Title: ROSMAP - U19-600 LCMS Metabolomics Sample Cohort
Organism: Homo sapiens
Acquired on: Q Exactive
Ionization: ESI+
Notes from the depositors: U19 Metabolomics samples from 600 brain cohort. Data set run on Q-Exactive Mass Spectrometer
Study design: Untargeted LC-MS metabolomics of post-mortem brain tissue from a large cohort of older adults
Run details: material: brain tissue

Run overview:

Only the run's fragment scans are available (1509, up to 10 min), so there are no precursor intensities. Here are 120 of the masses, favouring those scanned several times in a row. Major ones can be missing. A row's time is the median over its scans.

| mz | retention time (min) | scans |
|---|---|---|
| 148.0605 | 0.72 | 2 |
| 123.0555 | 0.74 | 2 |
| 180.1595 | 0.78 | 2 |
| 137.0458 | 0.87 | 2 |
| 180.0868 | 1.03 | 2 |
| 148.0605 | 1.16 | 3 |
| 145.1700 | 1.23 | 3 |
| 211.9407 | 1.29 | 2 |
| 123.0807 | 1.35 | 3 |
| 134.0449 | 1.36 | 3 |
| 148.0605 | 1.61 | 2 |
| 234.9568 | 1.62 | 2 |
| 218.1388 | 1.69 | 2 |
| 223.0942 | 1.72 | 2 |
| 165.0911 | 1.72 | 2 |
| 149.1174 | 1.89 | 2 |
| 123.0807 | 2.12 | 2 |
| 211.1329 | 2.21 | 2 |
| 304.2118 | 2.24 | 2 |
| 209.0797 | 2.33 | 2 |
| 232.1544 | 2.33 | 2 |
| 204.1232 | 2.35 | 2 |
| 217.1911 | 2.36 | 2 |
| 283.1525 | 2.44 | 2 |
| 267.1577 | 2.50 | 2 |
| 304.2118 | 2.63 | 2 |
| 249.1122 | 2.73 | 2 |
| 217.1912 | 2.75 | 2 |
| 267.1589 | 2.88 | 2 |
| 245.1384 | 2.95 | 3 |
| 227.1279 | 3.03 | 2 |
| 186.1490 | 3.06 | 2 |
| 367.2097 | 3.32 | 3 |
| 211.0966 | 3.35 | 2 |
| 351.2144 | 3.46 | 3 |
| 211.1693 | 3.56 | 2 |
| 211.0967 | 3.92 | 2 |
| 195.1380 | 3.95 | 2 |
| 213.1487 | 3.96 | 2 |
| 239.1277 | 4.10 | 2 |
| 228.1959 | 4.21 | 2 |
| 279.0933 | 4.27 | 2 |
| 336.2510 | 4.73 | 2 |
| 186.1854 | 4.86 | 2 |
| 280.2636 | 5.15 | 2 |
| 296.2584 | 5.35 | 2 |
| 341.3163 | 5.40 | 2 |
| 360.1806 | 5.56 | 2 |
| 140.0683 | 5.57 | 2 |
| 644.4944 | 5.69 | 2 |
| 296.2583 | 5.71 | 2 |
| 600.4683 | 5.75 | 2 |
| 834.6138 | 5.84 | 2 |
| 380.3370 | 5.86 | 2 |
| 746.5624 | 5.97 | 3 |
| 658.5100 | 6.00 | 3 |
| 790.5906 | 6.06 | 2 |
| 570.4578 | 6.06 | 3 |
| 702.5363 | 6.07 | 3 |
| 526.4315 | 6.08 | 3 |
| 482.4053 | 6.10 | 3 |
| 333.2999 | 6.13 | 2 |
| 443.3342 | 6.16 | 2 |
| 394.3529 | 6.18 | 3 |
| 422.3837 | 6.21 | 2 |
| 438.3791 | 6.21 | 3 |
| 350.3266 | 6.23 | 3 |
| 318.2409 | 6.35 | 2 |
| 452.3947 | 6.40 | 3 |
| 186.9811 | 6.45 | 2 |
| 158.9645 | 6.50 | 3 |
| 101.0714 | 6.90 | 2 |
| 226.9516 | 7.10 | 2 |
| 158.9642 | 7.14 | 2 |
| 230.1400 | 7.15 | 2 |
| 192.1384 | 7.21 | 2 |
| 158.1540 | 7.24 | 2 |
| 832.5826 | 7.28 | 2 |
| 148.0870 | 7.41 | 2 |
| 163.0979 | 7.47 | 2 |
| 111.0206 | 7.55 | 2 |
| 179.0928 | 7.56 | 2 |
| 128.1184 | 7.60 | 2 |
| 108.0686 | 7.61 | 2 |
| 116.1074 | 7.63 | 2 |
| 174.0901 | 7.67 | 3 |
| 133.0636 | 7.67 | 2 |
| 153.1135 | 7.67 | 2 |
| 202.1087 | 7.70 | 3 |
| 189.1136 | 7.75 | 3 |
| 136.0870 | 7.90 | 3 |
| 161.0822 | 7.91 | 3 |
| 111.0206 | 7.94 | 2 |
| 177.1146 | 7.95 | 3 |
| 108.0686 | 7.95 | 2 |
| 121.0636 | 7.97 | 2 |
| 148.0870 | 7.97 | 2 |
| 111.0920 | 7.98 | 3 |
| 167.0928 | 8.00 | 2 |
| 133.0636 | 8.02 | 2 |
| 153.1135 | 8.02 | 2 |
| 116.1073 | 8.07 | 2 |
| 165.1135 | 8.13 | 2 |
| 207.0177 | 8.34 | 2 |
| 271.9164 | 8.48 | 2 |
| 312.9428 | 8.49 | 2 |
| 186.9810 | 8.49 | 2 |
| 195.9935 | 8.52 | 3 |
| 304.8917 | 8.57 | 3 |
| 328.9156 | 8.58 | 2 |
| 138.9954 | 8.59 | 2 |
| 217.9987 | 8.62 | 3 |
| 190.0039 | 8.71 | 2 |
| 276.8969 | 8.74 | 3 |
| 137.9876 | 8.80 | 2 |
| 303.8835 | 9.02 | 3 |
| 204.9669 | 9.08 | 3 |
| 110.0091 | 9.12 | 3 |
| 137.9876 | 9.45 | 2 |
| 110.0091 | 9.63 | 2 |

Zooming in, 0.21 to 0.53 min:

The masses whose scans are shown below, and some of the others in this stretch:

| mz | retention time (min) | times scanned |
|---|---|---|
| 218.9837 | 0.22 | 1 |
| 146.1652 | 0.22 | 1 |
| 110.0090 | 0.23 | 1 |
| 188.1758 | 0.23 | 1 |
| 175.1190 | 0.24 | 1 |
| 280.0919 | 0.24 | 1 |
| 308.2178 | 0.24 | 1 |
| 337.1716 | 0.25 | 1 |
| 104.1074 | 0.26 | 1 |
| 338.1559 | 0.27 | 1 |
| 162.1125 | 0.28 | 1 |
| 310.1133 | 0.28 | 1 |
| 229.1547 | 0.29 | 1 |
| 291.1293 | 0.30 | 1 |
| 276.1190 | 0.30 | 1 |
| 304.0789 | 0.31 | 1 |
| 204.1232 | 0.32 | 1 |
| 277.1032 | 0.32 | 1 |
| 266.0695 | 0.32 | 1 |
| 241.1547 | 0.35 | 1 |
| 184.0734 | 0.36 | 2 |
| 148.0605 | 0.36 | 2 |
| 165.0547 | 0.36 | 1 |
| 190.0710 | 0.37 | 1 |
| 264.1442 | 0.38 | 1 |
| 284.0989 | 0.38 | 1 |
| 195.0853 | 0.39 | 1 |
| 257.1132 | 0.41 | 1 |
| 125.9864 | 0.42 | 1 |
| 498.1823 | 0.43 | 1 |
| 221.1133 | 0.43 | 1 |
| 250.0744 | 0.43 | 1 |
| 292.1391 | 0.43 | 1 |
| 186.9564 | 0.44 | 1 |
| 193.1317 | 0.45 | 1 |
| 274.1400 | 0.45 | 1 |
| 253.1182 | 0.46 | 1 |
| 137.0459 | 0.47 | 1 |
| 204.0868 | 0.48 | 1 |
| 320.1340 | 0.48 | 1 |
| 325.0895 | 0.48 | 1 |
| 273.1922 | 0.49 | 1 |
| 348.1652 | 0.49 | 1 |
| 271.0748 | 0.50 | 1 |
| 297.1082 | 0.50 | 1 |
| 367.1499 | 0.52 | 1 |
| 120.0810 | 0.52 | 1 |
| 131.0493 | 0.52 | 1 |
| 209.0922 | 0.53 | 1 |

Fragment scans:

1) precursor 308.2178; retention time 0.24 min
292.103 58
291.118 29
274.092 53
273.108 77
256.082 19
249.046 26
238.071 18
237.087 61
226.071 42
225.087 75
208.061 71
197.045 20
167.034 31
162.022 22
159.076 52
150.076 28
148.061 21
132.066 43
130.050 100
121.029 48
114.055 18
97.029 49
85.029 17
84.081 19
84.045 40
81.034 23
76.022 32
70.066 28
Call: Small ions: 150.076 C5H12NO4+, 148.061 C5H10NO4+, 132.066 C5H10NO3+, 130.050 C5H8NO3+, 97.029 C5H5O2+, 85.029 C4H5O2+, 84.081 C5H10N+, 84.045 C4H6NO+, 81.034 C5H5O+. Commonly read as 84.081 (lysine or pipecolate immonium), 84.045 (glutamate or glutamine fragment), though other structures fit.

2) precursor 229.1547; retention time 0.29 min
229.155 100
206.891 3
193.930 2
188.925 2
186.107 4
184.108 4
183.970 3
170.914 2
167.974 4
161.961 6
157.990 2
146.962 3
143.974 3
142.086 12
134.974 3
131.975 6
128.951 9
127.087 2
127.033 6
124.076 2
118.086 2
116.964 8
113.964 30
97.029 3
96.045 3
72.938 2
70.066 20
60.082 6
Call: Best ion formula, uncertain: C11H21N2O3+. This scan alone may not settle the call.

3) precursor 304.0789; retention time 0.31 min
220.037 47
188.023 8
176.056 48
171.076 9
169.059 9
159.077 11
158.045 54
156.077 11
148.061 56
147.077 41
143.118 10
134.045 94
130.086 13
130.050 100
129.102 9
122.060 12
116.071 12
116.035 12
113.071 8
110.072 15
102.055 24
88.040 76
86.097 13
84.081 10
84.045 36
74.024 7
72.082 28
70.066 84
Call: Small ions: 171.076 C7H11N2O3+, 159.077 C6H11N2O3+, 158.045 C6H8NO4+, 156.077 C6H10N3O2+, 148.061 C5H10NO4+, 147.077 C5H11N2O3+, 143.118 C7H15N2O+, 130.086 C6H12NO2+, 130.050 C5H8NO3+, 129.102 C6H13N2O+, 122.060 C7H8NO+, 116.071 C5H10NO2+, 116.035 C4H6NO3+, 113.071 C5H9N2O+, 110.072 C5H8N3+, 102.055 C4H8NO2+, 88.040 C3H6NO2+, 86.097 C5H12N+, 84.081 C5H10N+, 84.045 C4H6NO+. Commonly read as 84.045 (glutamate or glutamine fragment), though other structures fit.

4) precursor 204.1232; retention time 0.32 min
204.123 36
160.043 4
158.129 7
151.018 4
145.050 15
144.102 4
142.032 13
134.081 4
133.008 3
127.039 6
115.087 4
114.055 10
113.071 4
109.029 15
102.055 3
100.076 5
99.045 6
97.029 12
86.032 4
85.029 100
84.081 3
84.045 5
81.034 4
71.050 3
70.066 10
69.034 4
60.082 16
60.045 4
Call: Ion formula C9H18NO4+; adduct and structure open. This scan alone may not settle the call.
Assigned peaks:
  60.045 C2H6NO+
  60.082 C3H10N+
  69.034 C4H5O+
  70.066 C4H8N+
  81.034 C5H5O+
  84.045 C4H6NO+
  85.029 C4H5O2+
  97.029 C5H5O2+
  99.045 C5H7O2+
  100.076 C5H10NO+
  109.029 C6H5O2+
  114.055 C5H8NO2+ (loss of C4H10O2)
  127.039 C6H7O3+
  134.081 C5H12NO3+ (loss of C4H6O)
  145.050 C6H9O4+ (loss of C3H9N)
  204.123 C9H18NO4+ (precursor)

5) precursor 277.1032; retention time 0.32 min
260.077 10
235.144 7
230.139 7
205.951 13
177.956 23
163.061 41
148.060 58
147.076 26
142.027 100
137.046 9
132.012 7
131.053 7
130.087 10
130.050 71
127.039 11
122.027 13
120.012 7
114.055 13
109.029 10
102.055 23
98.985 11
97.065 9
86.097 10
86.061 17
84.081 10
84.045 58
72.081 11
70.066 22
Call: Tentatively .gamma.-Glutamyl-L-glutamic Acid, NC(CCC(=O)NC(CCC(=O)O)C(=O)O)C(=O)O (C10H16N2O7, [M+H]+). Class: Carboxylic acids and derivatives.
Assigned peaks:
  70.066 C4H8N+
  72.081 C4H10N+
  84.045 C4H6NO+
  84.081 C5H10N+
  86.061 C4H8NO+
  86.097 C5H12N+
  97.065 C6H9O+
  102.055 C4H8NO2+
  109.029 C6H5O2+
  114.055 C5H8NO2+
  127.039 C6H7O3+
  130.050 C5H8NO3+
  130.087 C6H12NO2+
  142.027 C6H6O4+•
  147.076 C5H11N2O3+
  148.060 C5H10NO4+
  163.061 C6H11O5+
  260.077 C10H14NO7+ (loss of NH3)
Candidates for C10H16N2O7 [M+H]+, with the chance of each:
  .gamma.-Glutamyl-L-glutamic Acid, NC(CCC(=O)NC(CCC(=O)O)C(=O)O)C(=O)O (58%)
  Glu-glu, NC(CCC(=O)O)C(=O)NC(CCC(=O)O)C(=O)O (11%)
  2-[(4-amino-1-carboxy-4-oxobutyl)amino]pentanedioic acid, NC(=O)CCC(NC(CCC(=O)O)C(=O)O)C(=O)O (3%)
  other (28%)

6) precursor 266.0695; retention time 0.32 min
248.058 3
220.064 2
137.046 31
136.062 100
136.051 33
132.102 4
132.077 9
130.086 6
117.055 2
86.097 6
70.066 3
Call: Ion formula C9H16NO6S+; adduct and structure open. This scan alone may not settle the call.

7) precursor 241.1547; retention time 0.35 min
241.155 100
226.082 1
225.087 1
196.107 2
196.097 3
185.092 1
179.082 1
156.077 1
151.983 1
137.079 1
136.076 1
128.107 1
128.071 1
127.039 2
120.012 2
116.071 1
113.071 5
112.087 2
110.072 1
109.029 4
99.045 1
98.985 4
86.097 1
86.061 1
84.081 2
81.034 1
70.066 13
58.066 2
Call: Best ion formula, uncertain: C12H21N2O3+.
Assigned peaks:
  58.066 C3H8N+
  70.066 C4H8N+
  81.034 C5H5O+
  84.081 C5H10N+
  86.061 C4H8NO+
  86.097 C5H12N+
  99.045 C5H7O2+
  109.029 C6H5O2+
  113.071 C5H9N2O+
  116.071 C5H10NO2+
  127.039 C6H7O3+
  128.071 C6H10NO2+
  128.107 C7H14NO+
  136.076 C8H10NO+
  179.082 C9H11N2O2+
  185.092 C8H13N2O3+ (loss of C4H8)
  196.097 C10H14NO3+ (loss of C2H7N)
  241.155 C12H21N2O3+ (precursor)

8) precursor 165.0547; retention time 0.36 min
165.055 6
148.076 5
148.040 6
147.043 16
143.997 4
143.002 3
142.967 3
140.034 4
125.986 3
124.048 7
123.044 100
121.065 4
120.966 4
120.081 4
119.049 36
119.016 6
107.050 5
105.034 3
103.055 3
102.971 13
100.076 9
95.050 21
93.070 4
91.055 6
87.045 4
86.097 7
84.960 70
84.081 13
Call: Losses from the precursor: C2H2O to 123.044, CH2O2 to 119.049. Small ions: 123.044 C7H7O2+, 100.076 C5H10NO+, 95.050 C6H7O+, 91.055 C7H7+, 86.097 C5H12N+.

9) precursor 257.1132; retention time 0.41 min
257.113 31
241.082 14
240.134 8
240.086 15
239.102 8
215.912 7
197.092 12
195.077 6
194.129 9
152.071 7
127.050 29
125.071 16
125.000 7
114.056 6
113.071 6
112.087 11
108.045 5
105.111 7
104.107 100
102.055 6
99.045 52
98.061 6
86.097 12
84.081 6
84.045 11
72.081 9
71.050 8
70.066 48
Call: Best ion formula, uncertain: C11H17N2O5+.
Assigned peaks:
  70.066 C4H8N+
  71.050 C4H7O+
  72.081 C4H10N+
  84.045 C4H6NO+
  84.081 C5H10N+
  86.097 C5H12N+
  98.061 C5H8NO+
  99.045 C5H7O2+
  102.055 C4H8NO2+
  104.107 C5H14NO+
  108.045 C6H6NO+
  113.071 C5H9N2O+
  114.056 C5H8NO2+
  125.071 C6H9N2O+
  127.050 C5H7N2O2+
  152.071 C8H10NO2+
  195.077 C9H11N2O3+ (loss of C2H6O2)
  197.092 C9H13N2O3+ (loss of C2H4O2)
  240.086 C11H14NO5+ (loss of NH3)
  241.082 C10H13N2O5+ (loss of CH4)
  257.113 C11H17N2O5+ (precursor)
Candidates for C11H16N2O5 [M+H]+, with the chance of each:
  O=C(O)C1CCCN1C(=O)N1CCCC1C(=O)O (6%)
  O=C(O)C1CCCN1C(=O)C1CCCN1C(=O)O (5%)
  other (89%)

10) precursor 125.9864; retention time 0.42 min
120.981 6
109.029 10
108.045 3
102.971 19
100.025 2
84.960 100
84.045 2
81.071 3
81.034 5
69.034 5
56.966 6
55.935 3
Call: Reads as calcium adduct ion (CaC3H4NO2+).

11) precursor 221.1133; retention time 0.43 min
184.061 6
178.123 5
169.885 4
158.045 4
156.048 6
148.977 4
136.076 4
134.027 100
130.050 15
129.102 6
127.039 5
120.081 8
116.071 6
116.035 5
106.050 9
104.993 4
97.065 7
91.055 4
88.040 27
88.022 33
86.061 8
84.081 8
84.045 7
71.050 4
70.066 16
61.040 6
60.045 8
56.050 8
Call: Best ion formula, uncertain: C8H17N2O5+. This scan alone may not settle the call. Some main peaks are unassigned, so the spectrum may be mixed.

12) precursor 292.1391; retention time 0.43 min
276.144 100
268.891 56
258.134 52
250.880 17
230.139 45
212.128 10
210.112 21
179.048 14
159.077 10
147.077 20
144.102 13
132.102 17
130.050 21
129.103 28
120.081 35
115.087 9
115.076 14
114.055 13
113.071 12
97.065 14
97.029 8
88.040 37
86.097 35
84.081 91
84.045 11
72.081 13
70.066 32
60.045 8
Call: Ion formula C12H22NO7+; adduct and structure open.
Assigned peaks:
  60.045 C2H6NO+
  70.066 C4H8N+
  72.081 C4H10N+
  84.045 C4H6NO+
  84.081 C5H10N+
  86.097 C5H12N+
  88.040 C3H6NO2+
  97.029 C5H5O2+
  97.065 C6H9O+
  114.055 C5H8NO2+
  115.076 C6H11O2+
  120.081 C8H10N+
  130.050 C5H8NO3+
  132.102 C6H14NO2+
  144.102 C7H14NO2+
  210.112 C11H16NO3+
  212.128 C11H18NO3+ (loss of CH4O4)
  230.139 C11H20NO4+ (loss of CH2O3)

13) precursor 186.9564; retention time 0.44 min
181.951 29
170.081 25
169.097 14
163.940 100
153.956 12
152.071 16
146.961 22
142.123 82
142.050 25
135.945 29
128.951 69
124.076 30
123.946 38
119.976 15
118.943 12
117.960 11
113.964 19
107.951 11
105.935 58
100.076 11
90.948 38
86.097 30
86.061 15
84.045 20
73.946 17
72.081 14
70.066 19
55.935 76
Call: Likely inorganic or metal-containing ion.

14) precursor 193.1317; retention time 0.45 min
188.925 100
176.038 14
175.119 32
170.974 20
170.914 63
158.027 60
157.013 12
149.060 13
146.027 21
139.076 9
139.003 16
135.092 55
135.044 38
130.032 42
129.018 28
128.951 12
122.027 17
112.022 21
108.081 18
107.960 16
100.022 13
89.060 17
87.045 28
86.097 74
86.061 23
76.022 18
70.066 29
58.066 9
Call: Small ions: 135.092 C8H11N2+, 86.097 C5H12N+, 86.061 C4H8NO+. Commonly read as 86.097 (leucine or isoleucine immonium), though other structures fit.

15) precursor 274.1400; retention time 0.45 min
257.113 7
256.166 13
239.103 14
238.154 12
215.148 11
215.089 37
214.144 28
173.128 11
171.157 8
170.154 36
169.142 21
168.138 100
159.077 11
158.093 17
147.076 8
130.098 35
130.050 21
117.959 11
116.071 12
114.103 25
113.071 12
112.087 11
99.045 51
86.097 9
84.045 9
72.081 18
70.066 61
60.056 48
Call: Best ion formula, uncertain: C11H20N3O5+.
Assigned peaks:
  70.066 C4H8N+
  72.081 C4H10N+
  84.045 C4H6NO+
  86.097 C5H12N+
  99.045 C5H7O2+
  112.087 C5H10N3+
  113.071 C5H9N2O+
  114.103 C5H12N3+
  116.071 C5H10NO2+
  130.050 C5H8NO3+
  130.098 C5H12N3O+
  147.076 C5H11N2O3+
  158.093 C6H12N3O2+
  159.077 C6H11N2O3+
  168.138 C10H18NO+
  170.154 C10H20NO+
  173.128 C8H17N2O2+
  239.103 C11H15N2O4+ (loss of H2O + NH3)
  257.113 C11H17N2O5+ (loss of NH3)

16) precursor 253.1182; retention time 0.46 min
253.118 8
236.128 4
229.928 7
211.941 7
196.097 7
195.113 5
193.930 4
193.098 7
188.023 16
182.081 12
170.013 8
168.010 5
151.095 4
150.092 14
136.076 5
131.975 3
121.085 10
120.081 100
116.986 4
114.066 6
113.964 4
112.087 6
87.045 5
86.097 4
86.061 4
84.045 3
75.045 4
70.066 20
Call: C12H17N2O4+; most likely C12H16N2O4 as [M+H]+. No structure assigned.
Assigned peaks:
  70.066 C4H8N+
  86.061 C4H8NO+
  87.045 C4H7O2+
  120.081 C8H10N+
  136.076 C8H10NO+
  150.092 C9H12NO+
  182.081 C9H12NO3+ (loss of C3H5NO)
  193.098 C10H13N2O2+ (loss of C2H4O2)
  195.113 C10H15N2O2+ (loss of C2H2O2)
  196.097 C10H14NO3+ (loss of C2H3NO)
  253.118 C12H17N2O4+ (precursor)

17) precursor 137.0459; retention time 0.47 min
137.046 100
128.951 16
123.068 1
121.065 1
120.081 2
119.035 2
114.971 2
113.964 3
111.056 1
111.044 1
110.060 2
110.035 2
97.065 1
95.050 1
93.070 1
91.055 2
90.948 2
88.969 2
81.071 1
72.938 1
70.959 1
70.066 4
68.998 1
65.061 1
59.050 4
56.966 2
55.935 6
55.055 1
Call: C5H5N4O+; most likely C5H4N4O as [M+H]+. No structure assigned.

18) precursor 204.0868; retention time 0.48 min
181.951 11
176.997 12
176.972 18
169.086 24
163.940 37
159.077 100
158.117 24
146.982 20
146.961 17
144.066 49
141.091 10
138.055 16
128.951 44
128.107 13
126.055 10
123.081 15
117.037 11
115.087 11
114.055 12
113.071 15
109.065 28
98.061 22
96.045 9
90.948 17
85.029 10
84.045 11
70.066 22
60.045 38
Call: Ion formula C8H14NO5+; adduct and structure open. This scan alone may not settle the call. Some main peaks are unassigned, so the spectrum may be mixed.

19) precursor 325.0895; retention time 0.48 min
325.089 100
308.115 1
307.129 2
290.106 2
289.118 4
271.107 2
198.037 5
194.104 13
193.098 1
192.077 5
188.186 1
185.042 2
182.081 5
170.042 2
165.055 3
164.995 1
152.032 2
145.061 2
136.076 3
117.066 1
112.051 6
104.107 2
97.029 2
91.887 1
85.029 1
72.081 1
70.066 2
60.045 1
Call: Small ions: 145.061 C5H9N2O3+, 136.076 C8H10NO+, 117.066 C4H9N2O2+, 112.051 C4H6N3O+, 104.107 C5H14NO+, 97.029 C5H5O2+, 85.029 C4H5O2+, 72.081 C4H10N+. Commonly read as 136.076 (tyrosine immonium), though other structures fit.

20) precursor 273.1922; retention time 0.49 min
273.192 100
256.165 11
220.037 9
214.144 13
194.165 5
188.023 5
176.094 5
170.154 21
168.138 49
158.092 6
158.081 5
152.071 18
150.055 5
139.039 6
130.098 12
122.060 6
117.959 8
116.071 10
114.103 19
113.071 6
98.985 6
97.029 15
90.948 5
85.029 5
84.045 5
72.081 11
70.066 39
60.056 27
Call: C12H25N4O3+; most likely C12H24N4O3 as [M+H]+. No structure assigned. Class: Carboxylic acids and derivatives.
Assigned peaks:
  70.066 C4H8N+
  72.081 C4H10N+
  84.045 C4H6NO+
  85.029 C4H5O2+
  97.029 C5H5O2+
  113.071 C5H9N2O+
  114.103 C5H12N3+
  116.071 C5H10NO2+
  122.060 C7H8NO+
  130.098 C5H12N3O+
  139.039 C7H7O3+
  150.055 C8H8NO2+
  158.081 C7H12NO3+
  158.092 C6H12N3O2+
  168.138 C10H18NO+
  170.154 C10H20NO+
  176.094 C10H12N2O+•
  194.165 C11H20N3+ (loss of CH5NO3)
  214.144 C11H20NO3+ (loss of CH5N3)
  256.165 C12H22N3O3+ (loss of NH3)
  273.192 C12H25N4O3+ (precursor)

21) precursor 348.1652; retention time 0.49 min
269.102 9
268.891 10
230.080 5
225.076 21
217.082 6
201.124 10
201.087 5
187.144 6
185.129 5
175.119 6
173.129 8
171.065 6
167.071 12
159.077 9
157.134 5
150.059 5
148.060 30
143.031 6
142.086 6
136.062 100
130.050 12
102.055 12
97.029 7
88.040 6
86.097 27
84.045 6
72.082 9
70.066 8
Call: Best ion formula, uncertain: C15H26NO8+. This spectrum alone may not be enough to confirm it.

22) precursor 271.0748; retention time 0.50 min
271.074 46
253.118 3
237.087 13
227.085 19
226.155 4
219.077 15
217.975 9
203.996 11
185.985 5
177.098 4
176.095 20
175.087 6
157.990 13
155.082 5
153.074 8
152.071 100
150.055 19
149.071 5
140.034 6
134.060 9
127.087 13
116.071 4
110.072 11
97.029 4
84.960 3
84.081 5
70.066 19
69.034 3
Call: C11H15N2O4S+; most likely C11H14N2O4S as [M+H]+. No structure assigned.
Assigned peaks:
  70.066 C4H8N+
  84.081 C5H10N+
  97.029 C5H5O2+
  116.071 C5H10NO2+
  127.087 C6H11N2O+
  134.060 C8H8NO+
  140.034 C6H6NO3+
  149.071 C8H9N2O+
  150.055 C8H8NO2+
  152.071 C8H10NO2+
  155.082 C7H11N2O2+
  175.087 C10H11N2O+ (loss of CH4O3S)
  176.095 C10H12N2O+•
  219.077 C11H11N2O3+
  227.085 C10H15N2O2S+ (loss of CO2)
  237.087 C11H13N2O4+ (loss of H2S)
  271.074 C11H15N2O4S+ (precursor)
Candidates for C11H14N2O4S [M+H]+, with the chance of each:
  Cc1ncc(CO)c(C2NC(C(=O)O)CS2)c1O (23%)
  Cc1ncc(CO)c(C=NC(CS)C(=O)O)c1O (in silico) (4%)
  other (73%)

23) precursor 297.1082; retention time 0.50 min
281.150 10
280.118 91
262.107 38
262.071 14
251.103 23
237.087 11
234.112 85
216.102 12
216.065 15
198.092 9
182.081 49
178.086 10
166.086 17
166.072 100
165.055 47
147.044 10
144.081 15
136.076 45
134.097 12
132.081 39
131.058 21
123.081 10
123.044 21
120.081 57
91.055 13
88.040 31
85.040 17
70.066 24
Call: Ion formula C13H17N2O6+; adduct and structure open.
Assigned peaks:
  70.066 C4H8N+
  85.040 C3H5N2O+
  88.040 C3H6NO2+
  91.055 C7H7+
  120.081 C8H10N+
  123.044 C7H7O2+
  123.081 C8H11O+
  132.081 C9H10N+
  134.097 C9H12N+
  136.076 C8H10NO+
  144.081 C10H10N+
  147.044 C9H7O2+
  165.055 C9H9O3+
  166.086 C9H12NO2+
  178.086 C10H12NO2+
  182.081 C9H12NO3+
  216.065 C12H10NO3+
  237.087 C11H13N2O4+ (loss of C2H4O2)
  251.103 C12H15N2O4+ (loss of CH2O2)
  262.071 C13H12NO5+ (loss of H2O + NH3)

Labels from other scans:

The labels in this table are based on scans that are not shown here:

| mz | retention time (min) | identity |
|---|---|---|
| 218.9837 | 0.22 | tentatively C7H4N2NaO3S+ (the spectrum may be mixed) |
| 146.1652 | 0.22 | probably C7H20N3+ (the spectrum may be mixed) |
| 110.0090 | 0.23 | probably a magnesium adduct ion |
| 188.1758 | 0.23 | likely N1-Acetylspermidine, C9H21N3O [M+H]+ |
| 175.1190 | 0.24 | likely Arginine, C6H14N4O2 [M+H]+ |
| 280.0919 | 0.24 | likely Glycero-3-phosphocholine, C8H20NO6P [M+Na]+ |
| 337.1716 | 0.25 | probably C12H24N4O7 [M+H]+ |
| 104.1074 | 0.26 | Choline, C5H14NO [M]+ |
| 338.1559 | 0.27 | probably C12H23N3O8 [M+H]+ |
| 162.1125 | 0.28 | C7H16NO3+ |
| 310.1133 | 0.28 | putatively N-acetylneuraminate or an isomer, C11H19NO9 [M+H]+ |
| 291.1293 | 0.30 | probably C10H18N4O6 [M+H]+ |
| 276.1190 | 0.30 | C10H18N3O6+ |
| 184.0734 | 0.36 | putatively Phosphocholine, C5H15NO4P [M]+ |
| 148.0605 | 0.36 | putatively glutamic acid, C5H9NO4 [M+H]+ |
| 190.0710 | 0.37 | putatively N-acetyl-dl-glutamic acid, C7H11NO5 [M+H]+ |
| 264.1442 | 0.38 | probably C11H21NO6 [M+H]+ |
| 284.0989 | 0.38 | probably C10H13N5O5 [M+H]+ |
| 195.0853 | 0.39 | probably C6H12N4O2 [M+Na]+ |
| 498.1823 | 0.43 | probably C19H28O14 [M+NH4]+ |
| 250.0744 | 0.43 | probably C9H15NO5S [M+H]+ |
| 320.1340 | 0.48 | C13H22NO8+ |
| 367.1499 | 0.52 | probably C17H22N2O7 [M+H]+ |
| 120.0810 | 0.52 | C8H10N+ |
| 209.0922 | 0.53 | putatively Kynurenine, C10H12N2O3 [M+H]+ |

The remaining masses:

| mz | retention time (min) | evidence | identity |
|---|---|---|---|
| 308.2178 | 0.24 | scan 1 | not assigned |
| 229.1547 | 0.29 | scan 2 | tentatively C11H21N2O3+ |
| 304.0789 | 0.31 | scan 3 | not assigned |
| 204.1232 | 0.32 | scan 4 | probably C9H18NO4+ |
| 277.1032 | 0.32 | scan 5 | tentatively .gamma.-Glutamyl-L-glutamic Acid, C10H16N2O7 [M+H]+ |
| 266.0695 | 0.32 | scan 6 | probably C9H16NO6S+ |
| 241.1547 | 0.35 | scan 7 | tentatively C12H21N2O3+ |
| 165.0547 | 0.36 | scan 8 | not assigned |
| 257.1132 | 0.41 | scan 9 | tentatively C11H17N2O5+ |
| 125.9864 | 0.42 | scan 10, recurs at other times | probably a calcium adduct ion (perhaps background, or a peak's tail) |
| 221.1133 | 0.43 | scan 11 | tentatively C8H17N2O5+ (the spectrum may be mixed) |
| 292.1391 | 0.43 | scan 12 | C12H22NO7+ |
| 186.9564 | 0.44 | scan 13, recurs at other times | probably an inorganic or metal-containing ion (perhaps background, or a peak's tail) |
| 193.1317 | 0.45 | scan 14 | not assigned |
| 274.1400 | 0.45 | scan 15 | tentatively C11H20N3O5+ |
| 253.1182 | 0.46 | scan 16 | probably C12H16N2O4 [M+H]+ |
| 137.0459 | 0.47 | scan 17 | probably C5H4N4O [M+H]+ |
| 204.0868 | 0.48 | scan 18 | probably C8H14NO5+ (the spectrum may be mixed) |
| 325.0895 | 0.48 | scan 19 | not assigned |
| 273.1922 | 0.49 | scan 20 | probably C12H24N4O3 [M+H]+ |
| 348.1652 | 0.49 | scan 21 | tentatively C15H26NO8+ |
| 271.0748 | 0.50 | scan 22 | probably C11H14N2O4S [M+H]+ |
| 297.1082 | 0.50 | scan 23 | C13H17N2O6+ |
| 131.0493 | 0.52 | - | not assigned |